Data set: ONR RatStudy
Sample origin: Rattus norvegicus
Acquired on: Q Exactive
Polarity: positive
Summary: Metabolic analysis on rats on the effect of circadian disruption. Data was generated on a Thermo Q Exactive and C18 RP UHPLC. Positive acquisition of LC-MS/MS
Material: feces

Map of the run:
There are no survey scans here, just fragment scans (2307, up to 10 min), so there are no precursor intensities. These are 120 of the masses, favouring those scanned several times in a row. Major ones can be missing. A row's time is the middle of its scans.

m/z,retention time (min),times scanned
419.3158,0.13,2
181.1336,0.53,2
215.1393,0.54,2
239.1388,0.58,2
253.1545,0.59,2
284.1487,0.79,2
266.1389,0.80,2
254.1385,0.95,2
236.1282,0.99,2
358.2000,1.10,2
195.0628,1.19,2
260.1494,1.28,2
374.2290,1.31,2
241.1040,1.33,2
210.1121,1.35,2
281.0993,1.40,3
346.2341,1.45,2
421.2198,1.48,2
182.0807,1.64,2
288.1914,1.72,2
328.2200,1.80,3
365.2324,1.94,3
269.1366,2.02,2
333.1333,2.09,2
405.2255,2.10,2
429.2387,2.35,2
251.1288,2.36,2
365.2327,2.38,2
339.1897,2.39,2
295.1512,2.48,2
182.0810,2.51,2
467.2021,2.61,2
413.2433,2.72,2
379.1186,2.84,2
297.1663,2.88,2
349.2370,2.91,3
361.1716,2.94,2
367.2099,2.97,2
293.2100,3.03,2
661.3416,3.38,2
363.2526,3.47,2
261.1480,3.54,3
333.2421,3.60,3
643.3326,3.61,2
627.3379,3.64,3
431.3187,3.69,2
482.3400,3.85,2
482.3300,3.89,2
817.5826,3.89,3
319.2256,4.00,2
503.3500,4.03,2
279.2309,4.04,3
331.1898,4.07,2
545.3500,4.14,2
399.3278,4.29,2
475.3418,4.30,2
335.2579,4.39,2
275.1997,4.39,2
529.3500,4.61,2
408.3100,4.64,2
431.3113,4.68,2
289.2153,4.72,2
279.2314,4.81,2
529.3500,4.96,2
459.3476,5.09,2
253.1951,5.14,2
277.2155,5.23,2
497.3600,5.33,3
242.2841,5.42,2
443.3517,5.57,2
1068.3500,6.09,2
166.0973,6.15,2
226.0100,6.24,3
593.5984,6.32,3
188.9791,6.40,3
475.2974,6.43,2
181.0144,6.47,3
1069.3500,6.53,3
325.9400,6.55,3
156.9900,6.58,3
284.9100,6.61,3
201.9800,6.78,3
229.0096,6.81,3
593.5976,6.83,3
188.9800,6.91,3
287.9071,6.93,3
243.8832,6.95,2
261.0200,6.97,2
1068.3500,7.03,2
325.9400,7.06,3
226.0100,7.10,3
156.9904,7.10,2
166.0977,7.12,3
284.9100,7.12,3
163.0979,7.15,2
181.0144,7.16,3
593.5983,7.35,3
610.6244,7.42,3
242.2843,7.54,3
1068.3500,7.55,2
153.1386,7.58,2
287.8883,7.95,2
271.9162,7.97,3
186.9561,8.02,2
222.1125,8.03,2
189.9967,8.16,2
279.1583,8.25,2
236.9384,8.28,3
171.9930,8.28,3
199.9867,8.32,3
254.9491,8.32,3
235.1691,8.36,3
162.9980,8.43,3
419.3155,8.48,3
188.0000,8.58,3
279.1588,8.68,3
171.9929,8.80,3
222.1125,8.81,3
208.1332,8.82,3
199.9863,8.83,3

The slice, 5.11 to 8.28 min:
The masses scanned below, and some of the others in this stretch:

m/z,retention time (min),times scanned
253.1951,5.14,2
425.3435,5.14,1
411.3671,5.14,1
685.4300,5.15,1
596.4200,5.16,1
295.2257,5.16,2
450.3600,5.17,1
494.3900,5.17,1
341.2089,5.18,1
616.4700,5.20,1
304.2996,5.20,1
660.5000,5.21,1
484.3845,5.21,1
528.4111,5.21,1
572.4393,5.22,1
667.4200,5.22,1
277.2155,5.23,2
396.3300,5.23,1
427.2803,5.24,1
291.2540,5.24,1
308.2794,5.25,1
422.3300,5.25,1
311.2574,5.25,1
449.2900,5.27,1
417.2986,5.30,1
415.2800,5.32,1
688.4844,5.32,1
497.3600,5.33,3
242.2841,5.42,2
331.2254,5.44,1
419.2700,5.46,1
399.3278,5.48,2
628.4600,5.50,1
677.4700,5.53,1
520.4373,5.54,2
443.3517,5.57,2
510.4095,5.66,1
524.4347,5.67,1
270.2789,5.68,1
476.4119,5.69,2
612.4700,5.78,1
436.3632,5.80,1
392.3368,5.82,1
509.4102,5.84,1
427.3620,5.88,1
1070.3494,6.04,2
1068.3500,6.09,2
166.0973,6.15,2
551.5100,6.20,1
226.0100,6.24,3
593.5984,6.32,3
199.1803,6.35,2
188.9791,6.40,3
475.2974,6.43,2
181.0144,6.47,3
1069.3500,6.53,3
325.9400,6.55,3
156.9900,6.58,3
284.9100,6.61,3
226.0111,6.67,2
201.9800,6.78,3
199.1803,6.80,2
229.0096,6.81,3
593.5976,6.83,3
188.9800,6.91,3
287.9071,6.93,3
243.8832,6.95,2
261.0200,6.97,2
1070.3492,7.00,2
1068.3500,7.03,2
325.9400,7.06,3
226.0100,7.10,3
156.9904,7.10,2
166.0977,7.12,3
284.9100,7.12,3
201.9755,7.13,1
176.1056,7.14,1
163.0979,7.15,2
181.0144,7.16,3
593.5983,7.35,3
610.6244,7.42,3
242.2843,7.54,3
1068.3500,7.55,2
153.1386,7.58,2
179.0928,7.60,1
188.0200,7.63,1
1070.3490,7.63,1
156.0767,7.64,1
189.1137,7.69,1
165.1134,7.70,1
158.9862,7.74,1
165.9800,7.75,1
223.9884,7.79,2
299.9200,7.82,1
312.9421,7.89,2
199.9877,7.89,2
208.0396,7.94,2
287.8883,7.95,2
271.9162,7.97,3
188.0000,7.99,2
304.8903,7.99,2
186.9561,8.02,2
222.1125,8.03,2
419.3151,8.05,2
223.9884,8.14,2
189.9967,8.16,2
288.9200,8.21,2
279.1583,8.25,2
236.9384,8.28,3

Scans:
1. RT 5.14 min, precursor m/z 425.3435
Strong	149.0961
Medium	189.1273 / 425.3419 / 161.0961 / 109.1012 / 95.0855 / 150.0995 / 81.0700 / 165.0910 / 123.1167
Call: [M+H]+ of C29H44O2; a weak lead is alpha-Tocotrienol, CC(C)=CCCC(C)=CCCC(C)=CCCC1(C)CCc2c(C)c(O)c(C)c(C)c2O1 or something close to it. (p = 0.51).
Peak formulas, by exact mass:
m/z 425.3419 precursor
m/z 189.1273 C13H17O+
m/z 165.0910 C10H13O2+
m/z 161.0961 C11H13O+
m/z 149.0961 C10H13O+
m/z 123.1167 C9H15+
m/z 109.1012 C8H13+
m/z 95.0855 C7H11+
m/z 81.0700 C6H9+
Candidates for C29H44O2 [M+H]+, with the chance of each:
31% alpha-Tocotrienol, CC(C)=CCCC(C)=CCCC(C)=CCCC1(C)CCc2c(C)c(O)c(C)c(C)c2O1
6% CC(=CCCC(C)=CCCC(C)=CCCC1(C)CCc2c(C)cc(C)c(C)c2O1)CO (in silico)
3% CC(C)C1=C2C3CCC4C(C)(CCC5C(C)(C)CCCC54C)C3CCC2(C=O)CC1=O
60% other

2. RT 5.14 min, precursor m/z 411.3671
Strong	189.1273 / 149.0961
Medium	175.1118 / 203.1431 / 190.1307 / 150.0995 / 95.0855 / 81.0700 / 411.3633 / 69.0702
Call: Low-mass fragments fit 95.0855 C7H11+, 81.0700 C6H9+, 69.0702 C5H9+.

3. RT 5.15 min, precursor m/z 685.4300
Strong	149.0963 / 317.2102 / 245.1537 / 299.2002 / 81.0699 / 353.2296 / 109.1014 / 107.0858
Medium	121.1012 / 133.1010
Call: Low-mass fragments fit 133.1010 C10H13+, 109.1014 C8H13+, 107.0858 C8H11+, 81.0699 C6H9+. Candidate ion formulas, none certain: C40H61O9+ 0.16.

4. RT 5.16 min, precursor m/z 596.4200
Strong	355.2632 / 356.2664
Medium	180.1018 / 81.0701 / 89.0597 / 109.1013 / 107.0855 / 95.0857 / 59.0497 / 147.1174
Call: Low-mass fragments fit 147.1174 C11H15+, 109.1013 C8H13+, 107.0855 C8H11+, 95.0857 C7H11+, 89.0597 C4H9O2+, 81.0701 C6H9+, 59.0497 C3H7O+.

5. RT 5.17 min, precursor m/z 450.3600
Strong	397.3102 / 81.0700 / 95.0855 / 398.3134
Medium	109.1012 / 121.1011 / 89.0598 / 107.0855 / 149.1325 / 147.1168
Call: Best ion formula, uncertain: C27H48NO4+. A better scan would help confirm this. (p = 0.87).
Peak formulas, by exact mass:
m/z 397.3102 C27H41O2+ (2 H2O + NH3 lost)
m/z 149.1325 C11H17+
m/z 147.1168 C11H15+
m/z 109.1012 C8H13+
m/z 107.0855 C8H11+
m/z 95.0855 C7H11+
m/z 81.0700 C6H9+

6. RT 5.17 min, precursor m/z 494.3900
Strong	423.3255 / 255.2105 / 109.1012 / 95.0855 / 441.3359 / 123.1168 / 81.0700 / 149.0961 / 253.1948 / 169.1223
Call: Low-mass fragments fit 123.1168 C9H15+, 109.1012 C8H13+, 95.0855 C7H11+, 81.0700 C6H9+.

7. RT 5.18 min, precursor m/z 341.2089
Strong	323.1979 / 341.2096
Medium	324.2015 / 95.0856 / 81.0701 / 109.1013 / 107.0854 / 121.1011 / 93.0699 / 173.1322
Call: C20H30NaO3+; most likely C20H30O3 as [M+Na]+. No structure assigned. A better scan would help confirm this. (p = 0.82).
Peak formulas, by exact mass:
m/z 341.2096 precursor
m/z 323.1979 C20H28NaO2+ (H2O lost)
m/z 173.1322 C13H17+
m/z 109.1013 C8H13+
m/z 107.0854 C8H11+
m/z 95.0856 C7H11+
m/z 93.0699 C7H9+
m/z 81.0701 C6H9+
Candidates for C20H30O3 [M+Na]+, with the chance of each:
5% 12-Hydroxyabietic acid, CC(C)C1=CC2=CCC3C(C)(C(=O)O)CCCC3(C)C2CC1O
5% (Ent-7alpha)-7-Hydroxy-8(14),15-pimaradien-19-oic acid, C=CC1(C)C=C2C(O)CC3C(C)(C(=O)O)CCCC3(C)C2CC1
90% other

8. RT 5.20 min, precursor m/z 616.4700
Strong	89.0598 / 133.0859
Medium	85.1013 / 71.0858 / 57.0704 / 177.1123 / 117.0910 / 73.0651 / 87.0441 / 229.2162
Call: Low-mass fragments fit 89.0598 C4H9O2+, 87.0441 C4H7O2+, 85.1013 C6H13+, 71.0858 C5H11+, 57.0704 C4H9+.

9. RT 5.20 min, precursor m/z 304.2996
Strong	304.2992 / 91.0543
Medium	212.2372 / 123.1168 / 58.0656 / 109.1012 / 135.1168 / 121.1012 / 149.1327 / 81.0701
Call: Best ion formula, uncertain: C21H38N+. A better scan would help confirm this. (p = 0.82).
Peak formulas, by exact mass:
m/z 304.2992 precursor
m/z 212.2372 C14H30N+ (C7H8 lost)
m/z 149.1327 C11H17+
m/z 135.1168 C10H15+
m/z 123.1168 C9H15+
m/z 109.1012 C8H13+
m/z 91.0543 C7H7+
m/z 81.0701 C6H9+
m/z 58.0656 C3H8N+
Candidates, with the chance of each:
8% Benzododecinium, CCCCCCCCCCCC[N+](C)(C)Cc1ccccc1 as [M]+
3% CCC1CCC2C3CCC4CC(N)CCC4(C)C3CCC12C as [M+H]+
89% other

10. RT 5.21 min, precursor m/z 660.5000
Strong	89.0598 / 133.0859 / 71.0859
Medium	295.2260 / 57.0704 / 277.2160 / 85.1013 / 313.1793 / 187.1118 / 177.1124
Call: Low-mass fragments fit 89.0598 C4H9O2+, 85.1013 C6H13+, 71.0859 C5H11+, 57.0704 C4H9+.

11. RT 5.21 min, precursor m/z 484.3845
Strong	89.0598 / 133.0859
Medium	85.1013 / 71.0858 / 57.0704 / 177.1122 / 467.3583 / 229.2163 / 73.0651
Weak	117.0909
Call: [M+NH4]+ of C24H50O8; a weak lead is CCCCCCCCCCOCCOCCOCCOCCOCCOCCOCCO or something close to it. (p = 0.68).
Peak formulas, by exact mass:
m/z 467.3583 C24H51O8+ (NH3 lost)
m/z 229.2163 C14H29O2+
m/z 177.1122 C8H17O4+
m/z 133.0859 C6H13O3+
m/z 117.0909 C6H13O2+
m/z 89.0598 C4H9O2+
m/z 85.1013 C6H13+
m/z 73.0651 C4H9O+
m/z 71.0858 C5H11+
m/z 57.0704 C4H9+

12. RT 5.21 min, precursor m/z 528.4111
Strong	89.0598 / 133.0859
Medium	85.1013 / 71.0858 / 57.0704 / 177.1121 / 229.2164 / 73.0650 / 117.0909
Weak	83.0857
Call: Likely CCCCCCCCCCOCCOCCOCCOCCOCCOCCOCCOCCO or a close isomer (C26H54O9, [M+NH4]+). (p = 0.71).
Peak formulas, by exact mass:
m/z 229.2164 C14H29O2+
m/z 177.1121 C8H17O4+
m/z 133.0859 C6H13O3+
m/z 117.0909 C6H13O2+
m/z 89.0598 C4H9O2+
m/z 85.1013 C6H13+
m/z 83.0857 C6H11+
m/z 73.0650 C4H9O+
m/z 71.0858 C5H11+
m/z 57.0704 C4H9+

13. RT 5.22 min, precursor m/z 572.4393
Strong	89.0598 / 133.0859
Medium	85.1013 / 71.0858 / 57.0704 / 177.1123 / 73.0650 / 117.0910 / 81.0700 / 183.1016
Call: [M+NH4]+ of C28H58O10; a weak lead is CCCCCCCCCCOCCOCCOCCOCCOCCOCCOCCOCCOCCO or something close to it. (p = 0.51).
Peak formulas, by exact mass:
m/z 183.1016 C10H15O3+
m/z 177.1123 C8H17O4+
m/z 133.0859 C6H13O3+
m/z 117.0910 C6H13O2+
m/z 89.0598 C4H9O2+
m/z 85.1013 C6H13+
m/z 81.0700 C6H9+
m/z 73.0650 C4H9O+
m/z 71.0858 C5H11+
m/z 57.0704 C4H9+

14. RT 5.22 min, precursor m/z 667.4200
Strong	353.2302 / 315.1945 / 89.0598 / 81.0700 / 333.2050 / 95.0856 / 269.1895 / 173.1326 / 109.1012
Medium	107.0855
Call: Low-mass fragments fit 173.1326 C13H17+, 109.1012 C8H13+, 107.0855 C8H11+, 95.0856 C7H11+, 89.0598 C4H9O2+, 81.0700 C6H9+. Candidate ion formulas, none certain: C40H59O8+ 0.13.

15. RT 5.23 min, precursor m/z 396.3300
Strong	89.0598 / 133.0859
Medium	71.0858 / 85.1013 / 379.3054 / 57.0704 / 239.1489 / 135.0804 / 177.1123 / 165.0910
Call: [M+NH4]+ of C20H42O6; a weak lead is 2-[2-[2-[2-(2-decoxyethoxy)ethoxy]ethoxy]ethoxy]ethanol, CCCCCCCCCCOCCOCCOCCOCCOCCO or something close to it. (p = 0.51).
Peak formulas, by exact mass:
m/z 379.3054 C20H43O6+ (NH3 lost)
m/z 239.1489 C10H23O6+
m/z 177.1123 C8H17O4+
m/z 165.0910 C10H13O2+
m/z 135.0804 C9H11O+
m/z 133.0859 C6H13O3+
m/z 89.0598 C4H9O2+
m/z 85.1013 C6H13+
m/z 71.0858 C5H11+
m/z 57.0704 C4H9+

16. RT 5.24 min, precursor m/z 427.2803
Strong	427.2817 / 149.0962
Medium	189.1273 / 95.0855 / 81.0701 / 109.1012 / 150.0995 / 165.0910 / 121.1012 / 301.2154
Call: C25H40NaO4+; most likely C25H40O4 as [M+Na]+. No structure assigned. (p = 0.77).
Peak formulas, by exact mass:
m/z 427.2817 precursor
m/z 189.1273 C13H17O+
m/z 165.0910 C10H13O2+
m/z 149.0962 C10H13O+
m/z 109.1012 C8H13+
m/z 95.0855 C7H11+
m/z 81.0701 C6H9+

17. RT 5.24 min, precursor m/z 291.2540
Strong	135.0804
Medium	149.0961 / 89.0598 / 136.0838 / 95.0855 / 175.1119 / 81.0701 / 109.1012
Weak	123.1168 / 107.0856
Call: Composition C16H35O4+; not identified further.

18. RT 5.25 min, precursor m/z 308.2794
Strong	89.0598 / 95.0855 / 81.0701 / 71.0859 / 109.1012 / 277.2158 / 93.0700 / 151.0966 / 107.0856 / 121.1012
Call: C16H38NO4+; most likely C16H34O4 as [M+NH4]+. No structure assigned. (p = 0.90). Likely class: Organooxygen compounds. A better scan would help confirm this.
Peak formulas, by exact mass:
m/z 151.0966 C6H15O4+
m/z 109.1012 C8H13+
m/z 107.0856 C8H11+
m/z 95.0855 C7H11+
m/z 93.0700 C7H9+
m/z 81.0701 C6H9+
m/z 71.0859 C5H11+
Candidates for C16H34O4 [M+NH4]+, with the chance of each:
34% 2-[2-(2-decoxyethoxy)ethoxy]ethanol, CCCCCCCCCCOCCOCCOCCO
3% 2-[2-[2-(7-methylnonoxy)ethoxy]ethoxy]ethanol, CCC(C)CCCCCCOCCOCCOCCO
3% 2-[2-[2-(8-methylnonoxy)ethoxy]ethoxy]ethanol, CC(C)CCCCCCCOCCOCCOCCO
60% other

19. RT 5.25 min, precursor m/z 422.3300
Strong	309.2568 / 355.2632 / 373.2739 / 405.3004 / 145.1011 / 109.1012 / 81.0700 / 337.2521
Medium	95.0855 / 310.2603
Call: Likely methyl (3alpha)-3-hydroxy-12-oxocholan-24-oate, COC(=O)CCC(C)C1CCC2C3CCC4CC(O)CCC4(C)C3CC(=O)C12C or a close isomer (C25H40O4, [M+NH4]+). (p = 0.89).
Peak formulas, by exact mass:
m/z 405.3004 C25H41O4+ (NH3 lost)
m/z 373.2739 C24H37O3+
m/z 355.2632 C24H35O2+
m/z 337.2521 C24H33O+
m/z 309.2568 C23H33+
m/z 145.1011 C11H13+
m/z 109.1012 C8H13+
m/z 95.0855 C7H11+
m/z 81.0700 C6H9+
Candidates for C25H40O4 [M+NH4]+, with the chance of each:
35% methyl (3alpha)-3-hydroxy-12-oxocholan-24-oate, COC(=O)CCC(C)C1CCC2C3CCC4CC(O)CCC4(C)C3CC(=O)C12C
9% COC1CCC2(C)C(CCC3C2CC(=O)C2(C)C(C(C)CCC(=O)O)CCC32)C1
3% COC(=O)CCC(C)C1CCC2C3CCC4CCCCC4(C)C3C(O)C(=O)C12C
53% other

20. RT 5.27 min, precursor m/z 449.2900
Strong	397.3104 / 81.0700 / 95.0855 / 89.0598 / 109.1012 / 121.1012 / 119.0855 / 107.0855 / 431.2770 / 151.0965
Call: Best ion formula, uncertain: C26H41O6+. (p = 0.55).
Peak formulas, by exact mass:
m/z 431.2770 C26H39O5+ (H2O lost)
m/z 151.0965 C6H15O4+
m/z 119.0855 C9H11+
m/z 109.1012 C8H13+
m/z 107.0855 C8H11+
m/z 95.0855 C7H11+
m/z 81.0700 C6H9+

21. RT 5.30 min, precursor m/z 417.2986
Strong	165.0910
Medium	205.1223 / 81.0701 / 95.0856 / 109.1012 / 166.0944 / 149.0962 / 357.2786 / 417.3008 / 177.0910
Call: C26H41O4+; most likely C26H40O4 as [M+H]+. No structure assigned. (p = 0.74).
Peak formulas, by exact mass:
m/z 417.3008 precursor
m/z 357.2786 C24H37O2+ (C2H4O2 lost)
m/z 205.1223 C13H17O2+
m/z 177.0910 C11H13O2+
m/z 165.0910 C10H13O2+
m/z 149.0962 C10H13O+
m/z 109.1012 C8H13+
m/z 95.0856 C7H11+
m/z 81.0701 C6H9+

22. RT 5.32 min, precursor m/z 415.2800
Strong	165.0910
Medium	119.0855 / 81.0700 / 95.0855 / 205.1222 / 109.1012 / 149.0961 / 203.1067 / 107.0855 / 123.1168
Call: Best ion formula, uncertain: C24H40NaO4+. (p = 0.89).
Peak formulas, by exact mass:
m/z 205.1222 C13H17O2+
m/z 203.1067 C13H15O2+
m/z 165.0910 C10H13O2+
m/z 149.0961 C10H13O+
m/z 123.1168 C9H15+
m/z 119.0855 C9H11+
m/z 109.1012 C8H13+
m/z 107.0855 C8H11+
m/z 95.0855 C7H11+
m/z 81.0700 C6H9+
Candidates for C24H40O4 [M+Na]+, with the chance of each:
7% Isodeoxycholic acid, CC(CCC(=O)O)C1CCC2C3C(O)CC4CCCCC4(C)C3CC(O)C12C
6% CC(CCC(=O)O)C1CCC2C3CCC4CC(O)CCC4(C)C3C(O)CC12C
6% CC(CCC(=O)O)C1CCC2C3CCC4(O)CC(O)CCC4(C)C3CCC12C
4% CC(CCC(=O)O)C1CC(O)C2C3CCC4CC(O)CCC4(C)C3CCC12C
4% 1beta,3alpha-Dihydroxy-5beta-cholan-24-oic Acid, CC(CCC(=O)O)C1CCC2C3CCC4CC(O)CC(O)C4(C)C3CCC12C
73% other

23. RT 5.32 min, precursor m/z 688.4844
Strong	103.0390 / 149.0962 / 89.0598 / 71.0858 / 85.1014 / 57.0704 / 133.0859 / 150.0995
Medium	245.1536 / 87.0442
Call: Low-mass fragments fit 103.0390 C4H7O3+, 89.0598 C4H9O2+, 87.0442 C4H7O2+, 85.1014 C6H13+, 71.0858 C5H11+, 57.0704 C4H9+.

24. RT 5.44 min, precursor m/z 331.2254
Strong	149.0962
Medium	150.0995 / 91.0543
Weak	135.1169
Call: Best ion formula, uncertain: C21H31O3+. (p = 0.58).
Peak formulas, by exact mass:
m/z 149.0962 C10H13O+
m/z 135.1169 C10H15+
m/z 91.0543 C7H7+
Candidates for C21H30O3 [M+H]+, with the chance of each:
5% Totarol-19-Carboxylic Acid, Methyl Ester, COC(=O)C1(C)CCCC2(C)c3ccc(O)c(C(C)C)c3CCC12
4% COC(=O)C1(C)CCCC2(C)Oc3ccc(C(C)C)cc3CCC21
4% COC(=O)C1(C)CCCC2(C)c3cc(O)c(C(C)C)cc3CCC12
87% other

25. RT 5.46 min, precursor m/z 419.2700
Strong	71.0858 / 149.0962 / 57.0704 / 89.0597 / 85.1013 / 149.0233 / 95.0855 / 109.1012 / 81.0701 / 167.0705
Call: Low-mass fragments fit 109.1012 C8H13+, 95.0855 C7H11+, 89.0597 C4H9O2+, 85.1013 C6H13+, 81.0701 C6H9+, 71.0858 C5H11+, 57.0704 C4H9+.

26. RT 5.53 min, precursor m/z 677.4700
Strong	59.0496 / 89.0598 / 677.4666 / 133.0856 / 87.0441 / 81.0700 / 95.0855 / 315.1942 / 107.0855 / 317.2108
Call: Low-mass fragments fit 107.0855 C8H11+, 95.0855 C7H11+, 89.0598 C4H9O2+, 87.0441 C4H7O2+, 81.0700 C6H9+, 59.0496 C3H7O+.

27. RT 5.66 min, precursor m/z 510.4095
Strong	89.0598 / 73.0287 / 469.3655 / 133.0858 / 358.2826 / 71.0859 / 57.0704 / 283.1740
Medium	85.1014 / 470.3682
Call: Low-mass fragments fit 89.0598 C4H9O2+, 85.1014 C6H13+, 73.0287 C3H5O2+, 71.0859 C5H11+, 57.0704 C4H9+.

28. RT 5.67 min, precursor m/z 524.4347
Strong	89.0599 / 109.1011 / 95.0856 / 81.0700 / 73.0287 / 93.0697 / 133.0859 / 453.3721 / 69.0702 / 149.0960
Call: Low-mass fragments fit 109.1011 C8H13+, 95.0856 C7H11+, 93.0697 C7H9+, 89.0599 C4H9O2+, 81.0700 C6H9+, 73.0287 C3H5O2+, 69.0702 C5H9+.

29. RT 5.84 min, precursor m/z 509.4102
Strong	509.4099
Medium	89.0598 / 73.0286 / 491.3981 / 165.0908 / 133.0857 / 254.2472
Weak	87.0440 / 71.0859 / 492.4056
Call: Mass differences fit H2O to 491.3981. Low-mass fragments fit 89.0598 C4H9O2+, 87.0440 C4H7O2+, 73.0286 C3H5O2+, 71.0859 C5H11+.

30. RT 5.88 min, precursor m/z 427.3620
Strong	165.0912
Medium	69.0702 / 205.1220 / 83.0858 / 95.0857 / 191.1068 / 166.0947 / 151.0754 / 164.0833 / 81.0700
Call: Low-mass fragments fit 95.0857 C7H11+, 83.0858 C6H11+, 81.0700 C6H9+, 69.0702 C5H9+. Candidate ion formulas, none certain: C23H47N4O3+ 0.12.

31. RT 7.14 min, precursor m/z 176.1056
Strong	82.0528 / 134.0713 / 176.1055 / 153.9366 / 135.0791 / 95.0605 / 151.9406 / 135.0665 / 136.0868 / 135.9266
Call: Best ion formula, uncertain: C11H14NO+. The call may need more than this one scan.

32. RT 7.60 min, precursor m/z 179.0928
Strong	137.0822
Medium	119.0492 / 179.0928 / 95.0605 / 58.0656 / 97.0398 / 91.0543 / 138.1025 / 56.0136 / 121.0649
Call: Composition C8H11N4O+; not identified further. (p = 0.99).
Peak formulas, by exact mass:
m/z 179.0928 precursor
m/z 137.0822 C6H9N4+ (C2H2O lost)
m/z 97.0398 C4H5N2O+ (C4H6N2 lost)
m/z 95.0605 C5H7N2+ (C3H4N2O lost)
m/z 58.0656 C3H8N+
m/z 56.0136 C2H2NO+

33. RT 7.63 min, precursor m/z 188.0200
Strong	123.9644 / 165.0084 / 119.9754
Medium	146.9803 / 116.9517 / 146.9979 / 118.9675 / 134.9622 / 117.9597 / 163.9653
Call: Reads as inorganic or metal-containing ion. (p = 0.80)

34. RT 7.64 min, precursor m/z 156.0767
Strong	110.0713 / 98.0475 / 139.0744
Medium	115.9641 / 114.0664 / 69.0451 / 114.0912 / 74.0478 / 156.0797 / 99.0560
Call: Likely histidine, NC(Cc1c[nH]cn1)C(=O)O (C6H9N3O2, [M+H]+). (p = 0.75).
Peak formulas, by exact mass:
m/z 139.0744 C6H9N3O+•
m/z 114.0664 C4H8N3O+ (C2H2O lost)
m/z 110.0713 C5H8N3+ histidine immonium
m/z 99.0560 C4H7N2O+ (C2H3NO lost)
m/z 69.0451 C3H5N2+ (C3H5NO2 lost)
Candidates for C6H9N3O2 [M+H]+, with the chance of each:
75% histidine, NC(Cc1c[nH]cn1)C(=O)O
25% other

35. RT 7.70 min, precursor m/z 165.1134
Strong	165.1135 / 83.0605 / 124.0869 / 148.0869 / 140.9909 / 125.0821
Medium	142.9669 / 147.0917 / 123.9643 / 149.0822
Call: Composition C8H13N4+; not identified further. (p = 1.00).
Peak formulas, by exact mass:
m/z 165.1135 precursor
m/z 149.0822 C7H9N4+ (CH4 lost)
m/z 148.0869 C8H10N3+ (NH3 lost)
m/z 125.0821 C5H9N4+ (C3H4 lost)
m/z 124.0869 C6H10N3+ (C2H3N lost)
m/z 83.0605 C4H7N2+ (C4H6N2 lost)

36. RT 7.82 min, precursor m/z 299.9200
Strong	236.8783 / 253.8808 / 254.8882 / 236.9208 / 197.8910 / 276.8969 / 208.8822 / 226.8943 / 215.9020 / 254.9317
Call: Reads as inorganic or metal-containing ion. (p = 0.80)

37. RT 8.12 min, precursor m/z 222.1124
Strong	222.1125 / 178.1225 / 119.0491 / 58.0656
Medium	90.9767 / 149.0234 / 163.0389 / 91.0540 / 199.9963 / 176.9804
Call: Composition C12H16NO3+; not identified further. (p = 1.00).
Peak formulas, by exact mass:
m/z 222.1125 precursor
m/z 178.1225 C11H16NO+ (CO2 lost)
m/z 163.0389 C9H7O3+ (C3H9N lost)
m/z 149.0234 C8H5O3+ (C4H11N lost)
m/z 119.0491 C8H7O+
m/z 91.0540 C7H7+
m/z 58.0656 C3H8N+
Candidates for C12H16NO3 [M]+, with the chance of each:
10% C[N+](C)(C)CC(=O)c1ccc(C(=O)O)cc1 (in silico)
10% C[N+](C)(C)C(C(=O)O)C(=O)c1ccccc1 (in silico)
80% other

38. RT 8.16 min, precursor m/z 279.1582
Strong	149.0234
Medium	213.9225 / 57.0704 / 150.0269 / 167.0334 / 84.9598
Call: C16H23O4+; most likely C16H22O4 as [M+H]+. No structure assigned. (p = 0.96).
Peak formulas, by exact mass:
m/z 167.0334 C8H7O4+
m/z 149.0234 C8H5O3+
m/z 57.0704 C4H9+

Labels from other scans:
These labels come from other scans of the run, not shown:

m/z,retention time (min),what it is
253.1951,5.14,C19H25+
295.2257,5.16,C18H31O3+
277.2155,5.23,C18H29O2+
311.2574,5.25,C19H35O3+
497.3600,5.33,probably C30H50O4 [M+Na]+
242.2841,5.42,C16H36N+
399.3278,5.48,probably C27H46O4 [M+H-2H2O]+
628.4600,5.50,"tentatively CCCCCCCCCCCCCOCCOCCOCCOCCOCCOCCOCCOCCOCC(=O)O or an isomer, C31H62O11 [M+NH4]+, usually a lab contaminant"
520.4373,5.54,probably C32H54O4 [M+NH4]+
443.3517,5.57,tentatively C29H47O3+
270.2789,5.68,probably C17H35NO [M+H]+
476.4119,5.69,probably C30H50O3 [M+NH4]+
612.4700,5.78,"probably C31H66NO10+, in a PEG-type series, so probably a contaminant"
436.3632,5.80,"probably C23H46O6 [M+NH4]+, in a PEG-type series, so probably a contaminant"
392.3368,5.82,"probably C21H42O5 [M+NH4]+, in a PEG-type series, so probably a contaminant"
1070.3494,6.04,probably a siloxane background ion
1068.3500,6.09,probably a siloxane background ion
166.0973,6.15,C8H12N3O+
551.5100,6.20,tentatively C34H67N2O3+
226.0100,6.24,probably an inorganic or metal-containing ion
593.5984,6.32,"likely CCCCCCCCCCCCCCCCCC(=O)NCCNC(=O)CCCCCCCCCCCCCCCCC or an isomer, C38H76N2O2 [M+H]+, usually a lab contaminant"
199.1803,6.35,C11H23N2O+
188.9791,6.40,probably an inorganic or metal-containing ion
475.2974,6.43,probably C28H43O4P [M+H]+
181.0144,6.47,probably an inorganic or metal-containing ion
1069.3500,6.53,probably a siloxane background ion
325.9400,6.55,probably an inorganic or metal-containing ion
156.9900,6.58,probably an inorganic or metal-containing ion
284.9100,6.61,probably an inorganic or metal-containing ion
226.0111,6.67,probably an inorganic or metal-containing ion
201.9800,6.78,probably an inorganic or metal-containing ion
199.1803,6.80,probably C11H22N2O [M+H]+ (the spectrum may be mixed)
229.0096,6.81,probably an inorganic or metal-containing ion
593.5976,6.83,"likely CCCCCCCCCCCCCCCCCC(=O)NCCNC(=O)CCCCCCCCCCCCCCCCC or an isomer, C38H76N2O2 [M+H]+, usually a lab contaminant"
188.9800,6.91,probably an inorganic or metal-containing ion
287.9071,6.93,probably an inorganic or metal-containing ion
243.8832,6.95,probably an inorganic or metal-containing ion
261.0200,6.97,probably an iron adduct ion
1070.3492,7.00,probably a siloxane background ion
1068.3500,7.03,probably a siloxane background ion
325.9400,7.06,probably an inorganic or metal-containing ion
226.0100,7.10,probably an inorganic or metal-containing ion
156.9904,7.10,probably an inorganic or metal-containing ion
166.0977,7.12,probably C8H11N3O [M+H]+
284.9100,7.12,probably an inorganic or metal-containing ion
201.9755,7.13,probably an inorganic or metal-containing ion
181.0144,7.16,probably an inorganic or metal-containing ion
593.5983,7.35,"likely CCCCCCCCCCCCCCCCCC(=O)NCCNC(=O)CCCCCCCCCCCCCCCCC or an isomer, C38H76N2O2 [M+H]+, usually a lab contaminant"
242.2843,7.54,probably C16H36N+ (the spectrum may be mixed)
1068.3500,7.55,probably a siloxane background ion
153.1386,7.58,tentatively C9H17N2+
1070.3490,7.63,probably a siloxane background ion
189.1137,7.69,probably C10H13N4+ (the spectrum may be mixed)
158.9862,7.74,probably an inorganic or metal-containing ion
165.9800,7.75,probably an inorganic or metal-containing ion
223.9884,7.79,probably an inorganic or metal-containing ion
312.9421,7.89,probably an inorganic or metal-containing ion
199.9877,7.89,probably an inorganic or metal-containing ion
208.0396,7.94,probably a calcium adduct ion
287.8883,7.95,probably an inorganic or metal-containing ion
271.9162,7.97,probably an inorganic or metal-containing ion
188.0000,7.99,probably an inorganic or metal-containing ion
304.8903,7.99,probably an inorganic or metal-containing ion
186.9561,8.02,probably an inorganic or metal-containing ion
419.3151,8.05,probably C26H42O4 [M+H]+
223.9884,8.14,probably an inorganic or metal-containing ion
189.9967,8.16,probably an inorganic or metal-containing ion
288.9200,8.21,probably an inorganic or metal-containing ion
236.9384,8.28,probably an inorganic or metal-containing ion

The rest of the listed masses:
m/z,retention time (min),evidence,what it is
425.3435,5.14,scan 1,"tentatively alpha-Tocotrienol or an isomer, C29H44O2 [M+H]+"
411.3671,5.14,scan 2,unknown
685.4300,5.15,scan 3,unknown
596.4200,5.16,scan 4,unknown
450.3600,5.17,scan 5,tentatively C27H48NO4+
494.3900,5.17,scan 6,unknown
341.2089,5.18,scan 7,probably C20H30O3 [M+Na]+
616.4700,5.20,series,"likely an ethoxylated polymer, in a series with steps of C2H4O"
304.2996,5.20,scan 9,tentatively C21H38N+
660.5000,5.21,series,"likely an ethoxylated polymer, in a series with steps of C2H4O"
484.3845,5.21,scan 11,"tentatively CCCCCCCCCCOCCOCCOCCOCCOCCOCCOCCO or an isomer, C24H50O8 [M+NH4]+, usually a lab contaminant"
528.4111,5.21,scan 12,"likely CCCCCCCCCCOCCOCCOCCOCCOCCOCCOCCOCCO or an isomer, C26H54O9 [M+NH4]+, usually a lab contaminant"
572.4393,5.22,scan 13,"tentatively CCCCCCCCCCOCCOCCOCCOCCOCCOCCOCCOCCOCCO or an isomer, C28H58O10 [M+NH4]+, usually a lab contaminant"
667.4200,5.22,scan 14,unknown
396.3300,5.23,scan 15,"tentatively 2-[2-[2-[2-(2-decoxyethoxy)ethoxy]ethoxy]ethoxy]ethanol or an isomer, C20H42O6 [M+NH4]+, usually a lab contaminant"
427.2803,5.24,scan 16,probably C25H40O4 [M+Na]+
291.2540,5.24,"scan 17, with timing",probably [M+H]+ of the molecule that gives 308.2794 (C16H34O4)
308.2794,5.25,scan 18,probably C16H34O4 [M+NH4]+
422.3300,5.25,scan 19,"likely methyl (3alpha)-3-hydroxy-12-oxocholan-24-oate or an isomer, C25H40O4 [M+NH4]+"
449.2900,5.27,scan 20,tentatively C26H41O6+
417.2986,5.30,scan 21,probably C26H40O4 [M+H]+
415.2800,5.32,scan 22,tentatively C24H40NaO4+
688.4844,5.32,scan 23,unknown
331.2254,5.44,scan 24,tentatively C21H31O3+
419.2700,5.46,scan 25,unknown
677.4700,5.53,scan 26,unknown
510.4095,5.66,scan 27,unknown
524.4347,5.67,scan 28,unknown
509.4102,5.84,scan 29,unknown
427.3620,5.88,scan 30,unknown
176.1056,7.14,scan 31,tentatively C11H14NO+
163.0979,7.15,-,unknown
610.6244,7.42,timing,"probably [M+NH4]+ of the molecule that gives 593.5983 (C38H76N2O2), usually a lab contaminant"
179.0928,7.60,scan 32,C8H11N4O+
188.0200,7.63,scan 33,probably an inorganic or metal-containing ion
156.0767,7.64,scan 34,"likely histidine, C6H9N3O2 [M+H]+"
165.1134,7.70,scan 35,C8H13N4+
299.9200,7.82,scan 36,probably an inorganic or metal-containing ion
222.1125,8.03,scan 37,C12H16NO3+
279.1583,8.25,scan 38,probably C16H22O4 [M+H]+

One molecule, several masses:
- At 5.25 min, 2 masses probably come from one molecule, C16H34O4: 308.2794 [M+NH4]+ and 291.2540 [M+H]+.
- At 7.35 min, 2 masses probably come from one molecule, likely CCCCCCCCCCCCCCCCCC(=O)NCCNC(=O)CCCCCCCCCCCCCCCCC or an isomer (C38H76N2O2), usually a lab contaminant: 593.5983 [M+H]+ and 610.6244 [M+NH4]+.